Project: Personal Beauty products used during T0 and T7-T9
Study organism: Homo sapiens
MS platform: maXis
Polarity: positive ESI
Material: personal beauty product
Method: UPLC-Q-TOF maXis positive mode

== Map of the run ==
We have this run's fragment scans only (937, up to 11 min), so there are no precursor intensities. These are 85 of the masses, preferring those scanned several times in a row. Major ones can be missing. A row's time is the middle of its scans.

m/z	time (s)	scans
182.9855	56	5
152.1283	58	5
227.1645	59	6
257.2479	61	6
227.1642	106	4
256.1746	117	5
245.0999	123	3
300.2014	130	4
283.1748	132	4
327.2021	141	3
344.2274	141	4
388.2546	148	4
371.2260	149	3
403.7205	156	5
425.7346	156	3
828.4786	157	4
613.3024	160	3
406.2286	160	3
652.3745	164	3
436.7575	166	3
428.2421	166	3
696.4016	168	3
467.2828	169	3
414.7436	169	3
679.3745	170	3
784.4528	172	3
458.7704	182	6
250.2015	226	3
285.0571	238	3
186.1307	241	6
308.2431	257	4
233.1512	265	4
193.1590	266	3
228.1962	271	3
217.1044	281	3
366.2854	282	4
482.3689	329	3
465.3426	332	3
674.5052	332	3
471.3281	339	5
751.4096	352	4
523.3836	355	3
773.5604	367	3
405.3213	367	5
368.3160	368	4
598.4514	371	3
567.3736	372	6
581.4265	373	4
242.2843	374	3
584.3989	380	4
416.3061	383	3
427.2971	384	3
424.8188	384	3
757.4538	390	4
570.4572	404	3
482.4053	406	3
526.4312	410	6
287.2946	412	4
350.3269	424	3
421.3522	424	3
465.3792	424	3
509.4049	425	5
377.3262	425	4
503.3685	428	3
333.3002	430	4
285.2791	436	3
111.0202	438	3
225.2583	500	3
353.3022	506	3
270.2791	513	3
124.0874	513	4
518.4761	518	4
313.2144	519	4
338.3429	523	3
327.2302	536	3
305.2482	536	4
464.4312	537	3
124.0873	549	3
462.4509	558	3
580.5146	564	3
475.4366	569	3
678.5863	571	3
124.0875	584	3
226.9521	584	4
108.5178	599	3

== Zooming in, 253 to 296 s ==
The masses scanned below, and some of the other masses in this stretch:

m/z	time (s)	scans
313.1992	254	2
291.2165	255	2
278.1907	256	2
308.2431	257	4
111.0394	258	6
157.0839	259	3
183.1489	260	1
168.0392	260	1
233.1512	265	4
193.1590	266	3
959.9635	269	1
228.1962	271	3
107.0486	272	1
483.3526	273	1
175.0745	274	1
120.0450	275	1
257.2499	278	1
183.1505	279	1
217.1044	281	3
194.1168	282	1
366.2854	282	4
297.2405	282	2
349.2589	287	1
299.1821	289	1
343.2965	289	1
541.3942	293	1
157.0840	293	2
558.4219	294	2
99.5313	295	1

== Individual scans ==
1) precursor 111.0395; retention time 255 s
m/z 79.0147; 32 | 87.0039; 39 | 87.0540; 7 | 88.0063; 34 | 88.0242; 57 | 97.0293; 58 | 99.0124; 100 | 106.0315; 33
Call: No confident formula. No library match.

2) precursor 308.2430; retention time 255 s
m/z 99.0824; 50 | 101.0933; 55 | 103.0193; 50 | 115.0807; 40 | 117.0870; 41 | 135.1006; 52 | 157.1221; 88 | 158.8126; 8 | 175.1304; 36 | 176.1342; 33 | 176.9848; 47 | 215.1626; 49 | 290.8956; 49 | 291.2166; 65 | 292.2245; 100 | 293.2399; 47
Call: Composition C15H34NO5+; not identified further. This scan alone may not settle the call.

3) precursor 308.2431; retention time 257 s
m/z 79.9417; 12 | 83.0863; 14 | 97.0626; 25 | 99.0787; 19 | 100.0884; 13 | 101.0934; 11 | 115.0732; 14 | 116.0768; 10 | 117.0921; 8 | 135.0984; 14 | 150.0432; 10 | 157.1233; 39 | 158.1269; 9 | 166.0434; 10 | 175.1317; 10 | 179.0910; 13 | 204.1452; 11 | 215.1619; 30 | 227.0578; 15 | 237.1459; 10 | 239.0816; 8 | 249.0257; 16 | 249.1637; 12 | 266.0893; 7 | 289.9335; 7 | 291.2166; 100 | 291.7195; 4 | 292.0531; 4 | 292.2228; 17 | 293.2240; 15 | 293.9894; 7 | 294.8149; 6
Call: Composition C15H34NO5+; not identified further. This scan alone may not settle the call.

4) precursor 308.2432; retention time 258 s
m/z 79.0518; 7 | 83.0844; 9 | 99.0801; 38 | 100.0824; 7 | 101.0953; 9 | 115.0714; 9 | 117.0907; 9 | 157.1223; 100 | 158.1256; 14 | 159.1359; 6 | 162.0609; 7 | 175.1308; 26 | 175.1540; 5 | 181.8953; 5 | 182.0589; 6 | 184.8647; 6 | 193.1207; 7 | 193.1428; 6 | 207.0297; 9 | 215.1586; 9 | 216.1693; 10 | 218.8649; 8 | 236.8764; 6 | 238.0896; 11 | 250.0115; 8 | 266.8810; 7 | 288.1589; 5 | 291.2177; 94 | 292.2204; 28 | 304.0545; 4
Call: Precursor loses NH3 to 291.2177. Ranked ion formulas (unconfirmed): C15H34NO5+ 0.63. The first would be C15H30O5 as [M+NH4]+. Under C15H34NO5+: fragment formulas: 291.2177 C15H31O5+, 193.1428 C9H21O4+, 157.1223 C9H17O2+, 117.0907 C6H13O2+, 101.0953 C6H13O+, 99.0801 C6H11O+, 83.0844 C6H11+. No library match.

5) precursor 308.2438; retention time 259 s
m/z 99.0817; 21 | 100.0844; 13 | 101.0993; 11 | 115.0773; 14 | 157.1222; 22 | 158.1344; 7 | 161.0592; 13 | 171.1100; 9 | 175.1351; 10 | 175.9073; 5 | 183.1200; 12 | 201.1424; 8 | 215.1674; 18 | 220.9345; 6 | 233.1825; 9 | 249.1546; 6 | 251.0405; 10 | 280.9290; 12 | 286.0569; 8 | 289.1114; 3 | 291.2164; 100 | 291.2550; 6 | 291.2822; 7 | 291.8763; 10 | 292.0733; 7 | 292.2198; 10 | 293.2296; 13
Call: Ion C15H34NO5+, likely [M+NH4]+ of C15H30O5; structure open. This scan alone may not settle the call.
Ranked candidates for C15H30O5 [M+NH4]+:
- 13% C=CCOCC(C)OCC(C)OCC(C)OCC(C)O
- 87% other
Peak formulas, by exact mass:
- 99.0817: C6H11O+
- 157.1222: C9H17O2+
- 291.2164: C15H31O5+ (NH3 lost)

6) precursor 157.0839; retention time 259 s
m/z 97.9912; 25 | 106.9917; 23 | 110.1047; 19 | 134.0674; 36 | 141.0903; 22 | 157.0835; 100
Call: Tentative composition C6H14NaO3+. This ion alone may not settle the call.

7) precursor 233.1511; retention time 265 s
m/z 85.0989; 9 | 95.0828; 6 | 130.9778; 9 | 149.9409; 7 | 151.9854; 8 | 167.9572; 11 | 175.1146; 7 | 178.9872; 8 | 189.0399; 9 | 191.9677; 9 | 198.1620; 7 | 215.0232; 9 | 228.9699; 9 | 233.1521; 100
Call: Tentative composition C13H22NaO2+. This ion alone may not settle the call.

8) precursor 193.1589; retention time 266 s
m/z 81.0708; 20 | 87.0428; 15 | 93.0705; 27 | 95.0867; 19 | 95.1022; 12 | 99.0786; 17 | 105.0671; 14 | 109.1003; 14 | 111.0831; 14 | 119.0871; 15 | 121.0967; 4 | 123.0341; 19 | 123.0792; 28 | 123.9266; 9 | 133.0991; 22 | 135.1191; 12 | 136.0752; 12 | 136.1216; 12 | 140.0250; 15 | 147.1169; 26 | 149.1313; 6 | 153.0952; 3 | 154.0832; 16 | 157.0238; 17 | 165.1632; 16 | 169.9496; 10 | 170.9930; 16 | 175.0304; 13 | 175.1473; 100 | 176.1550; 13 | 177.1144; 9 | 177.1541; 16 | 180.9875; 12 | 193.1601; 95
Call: Composition C13H21O+; not identified further.

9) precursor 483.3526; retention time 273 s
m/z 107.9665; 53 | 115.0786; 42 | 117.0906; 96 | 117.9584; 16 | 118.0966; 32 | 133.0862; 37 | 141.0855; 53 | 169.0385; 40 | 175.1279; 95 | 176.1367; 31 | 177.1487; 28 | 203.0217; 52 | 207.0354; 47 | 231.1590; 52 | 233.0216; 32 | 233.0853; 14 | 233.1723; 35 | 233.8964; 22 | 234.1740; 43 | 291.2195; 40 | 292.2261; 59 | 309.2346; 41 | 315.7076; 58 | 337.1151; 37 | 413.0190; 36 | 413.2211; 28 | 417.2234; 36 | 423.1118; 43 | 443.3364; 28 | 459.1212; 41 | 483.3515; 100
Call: Tentative composition C24H51O9+. This scan alone may not settle the call. Some main peaks are unassigned, so the spectrum may be mixed.

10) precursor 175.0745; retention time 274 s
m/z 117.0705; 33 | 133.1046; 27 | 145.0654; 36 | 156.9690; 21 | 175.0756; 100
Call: Tentative composition C11H11O2+. This scan alone may not settle the call.
Ranked candidates for C11H12O3 [M+H-H2O]+:
- 6% 4-(1,3-benzodioxol-5-yl)but-3-en-2-ol, CC(O)C=Cc1ccc2c(c1)OCO2
- 6% 5,6,7,8-tetrahydrobenzo[f][1,3]benzodioxol-5-ol, OC1CCCc2cc3c(cc21)OCO3
- 3% 4-(1,3-benzodioxol-5-yl)but-2-en-1-ol, OCC=CCc1ccc2c(c1)OCO2
- 85% other
Peak formulas, by exact mass:
- 117.0705: C9H9+ (C2H2O2 lost)
- 145.0654: C10H9O+ (CH2O lost)
- 175.0756: precursor

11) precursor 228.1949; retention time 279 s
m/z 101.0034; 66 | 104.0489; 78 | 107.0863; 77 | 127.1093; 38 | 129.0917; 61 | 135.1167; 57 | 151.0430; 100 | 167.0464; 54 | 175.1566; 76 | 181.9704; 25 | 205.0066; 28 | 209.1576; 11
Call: Tentative composition C13H26NO2+. This scan alone may not settle the call.

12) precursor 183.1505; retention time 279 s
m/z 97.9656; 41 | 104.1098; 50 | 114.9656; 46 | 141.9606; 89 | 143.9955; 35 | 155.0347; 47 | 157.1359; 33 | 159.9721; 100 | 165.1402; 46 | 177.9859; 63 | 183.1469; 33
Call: Likely inorganic or metal-containing ion. This scan alone may not settle the call.

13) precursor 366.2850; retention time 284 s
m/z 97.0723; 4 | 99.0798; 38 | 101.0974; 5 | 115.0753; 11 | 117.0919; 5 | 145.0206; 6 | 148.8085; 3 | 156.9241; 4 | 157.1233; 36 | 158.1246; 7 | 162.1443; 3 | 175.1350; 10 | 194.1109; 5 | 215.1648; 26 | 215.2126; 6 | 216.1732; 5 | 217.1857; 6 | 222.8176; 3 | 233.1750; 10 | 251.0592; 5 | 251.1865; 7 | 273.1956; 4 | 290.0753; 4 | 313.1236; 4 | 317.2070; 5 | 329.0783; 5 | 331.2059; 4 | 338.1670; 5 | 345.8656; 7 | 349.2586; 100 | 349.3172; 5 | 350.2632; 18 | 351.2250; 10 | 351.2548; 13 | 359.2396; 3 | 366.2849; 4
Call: Ion C18H40NO6+, likely [M+NH4]+ of C18H36O6; structure open.
Ranked candidates for C18H36O6 [M+NH4]+:
- 8% CC1COC(C)COC(C)COC(C)COC(C)COC(C)CO1
- 4% 1,5,9,13,17,21-hexaoxacyclotetracosane, C1COCCCOCCCOCCCOCCCOCCCOC1
- 3% C=CCOCC(C)OCC(C)OCC(C)OCC(C)OCC(C)O
- 85% other
Peak formulas, by exact mass:
- 99.0798: C6H11O+
- 101.0974: C6H13O+
- 115.0753: C6H11O2+
- 117.0919: C6H13O2+
- 157.1233: C9H17O2+
- 233.1750: C12H25O4+
- 251.1865: C12H27O5+
- 349.2586: C18H37O6+ (NH3 lost)
- 366.2849: precursor

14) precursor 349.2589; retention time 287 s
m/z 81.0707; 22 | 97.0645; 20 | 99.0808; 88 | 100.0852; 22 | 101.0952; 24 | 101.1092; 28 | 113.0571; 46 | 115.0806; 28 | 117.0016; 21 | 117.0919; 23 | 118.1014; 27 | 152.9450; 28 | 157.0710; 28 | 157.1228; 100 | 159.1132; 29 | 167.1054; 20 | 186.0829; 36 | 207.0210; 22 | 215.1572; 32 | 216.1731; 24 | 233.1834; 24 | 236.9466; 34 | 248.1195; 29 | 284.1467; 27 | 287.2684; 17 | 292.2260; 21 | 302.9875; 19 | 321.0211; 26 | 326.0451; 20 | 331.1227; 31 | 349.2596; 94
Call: Comes out with scan 13, and the two masses fit one molecule, C18H36O6, as [M+NH4]+ there and [M+H]+ here. The ion is then C18H37O6+.

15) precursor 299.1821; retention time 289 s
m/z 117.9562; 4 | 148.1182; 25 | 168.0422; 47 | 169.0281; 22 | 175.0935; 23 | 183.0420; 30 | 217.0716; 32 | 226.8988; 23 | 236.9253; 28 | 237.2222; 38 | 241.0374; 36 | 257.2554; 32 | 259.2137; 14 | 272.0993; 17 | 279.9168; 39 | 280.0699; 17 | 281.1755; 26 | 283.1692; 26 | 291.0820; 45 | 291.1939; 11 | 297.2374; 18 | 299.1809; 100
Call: Tentative composition C14H28NaO5+. This ion alone may not settle the call. Some main peaks are unassigned, so the spectrum may be mixed.

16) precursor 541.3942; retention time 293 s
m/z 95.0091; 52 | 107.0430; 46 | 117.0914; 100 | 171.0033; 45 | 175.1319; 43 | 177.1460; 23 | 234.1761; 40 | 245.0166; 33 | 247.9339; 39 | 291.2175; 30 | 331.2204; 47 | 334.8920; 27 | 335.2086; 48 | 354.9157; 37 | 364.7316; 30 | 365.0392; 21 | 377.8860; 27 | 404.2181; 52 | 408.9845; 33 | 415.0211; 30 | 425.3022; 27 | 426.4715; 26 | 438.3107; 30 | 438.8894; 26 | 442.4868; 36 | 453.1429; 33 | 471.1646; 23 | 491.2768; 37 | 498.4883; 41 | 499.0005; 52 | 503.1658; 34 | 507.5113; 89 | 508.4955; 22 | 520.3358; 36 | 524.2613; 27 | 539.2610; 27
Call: Composition C27H57O10+; not identified further. This scan alone may not settle the call. Some main peaks are unassigned, so the spectrum may be mixed.

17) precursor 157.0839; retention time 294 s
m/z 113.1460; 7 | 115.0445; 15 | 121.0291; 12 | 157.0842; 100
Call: Tentative composition C6H14NaO3+. This ion alone may not settle the call.

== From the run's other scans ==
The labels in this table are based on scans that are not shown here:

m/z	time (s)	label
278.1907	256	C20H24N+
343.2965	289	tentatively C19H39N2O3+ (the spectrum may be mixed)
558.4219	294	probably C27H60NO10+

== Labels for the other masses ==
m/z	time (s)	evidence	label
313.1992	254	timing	probably [M+Na]+ of the molecule that gives 308.2431 (C15H30O5)
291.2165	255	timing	probably [M+H]+ of the molecule that gives 308.2431 (C15H30O5)
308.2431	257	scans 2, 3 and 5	probably C15H30O5 [M+NH4]+
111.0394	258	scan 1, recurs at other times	no label (perhaps background, or a peak's tail)
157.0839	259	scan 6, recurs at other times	tentatively C6H14NaO3+ (perhaps background, or a peak's tail)
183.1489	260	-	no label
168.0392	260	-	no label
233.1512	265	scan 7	tentatively C13H22NaO2+
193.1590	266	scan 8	probably C13H21O+
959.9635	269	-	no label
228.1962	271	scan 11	tentatively C13H26NO2+
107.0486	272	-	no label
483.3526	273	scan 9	tentatively C24H51O9+ (the spectrum may be mixed)
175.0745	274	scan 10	tentatively C11H11O2+
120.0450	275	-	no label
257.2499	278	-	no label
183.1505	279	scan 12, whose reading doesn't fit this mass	no label
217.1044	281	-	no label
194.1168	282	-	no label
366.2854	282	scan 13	probably C18H36O6 [M+NH4]+
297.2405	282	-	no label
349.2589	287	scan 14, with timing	probably [M+H]+ of the molecule that gives 366.2854 (C18H36O6)
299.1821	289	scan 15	tentatively C14H28NaO5+ (the spectrum may be mixed)
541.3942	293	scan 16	probably C27H57O10+ (the spectrum may be mixed)
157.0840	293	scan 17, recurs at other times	tentatively C6H14NaO3+ (perhaps background, or a peak's tail)
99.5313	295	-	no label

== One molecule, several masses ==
- At 257 s, 3 masses probably come from one molecule, C15H30O5: 308.2431 [M+NH4]+, 291.2165 [M+H]+ and 313.1992 [M+Na]+.
- At 282 s, 2 masses probably come from one molecule, C18H36O6: 366.2854 [M+NH4]+ and 349.2589 [M+H]+.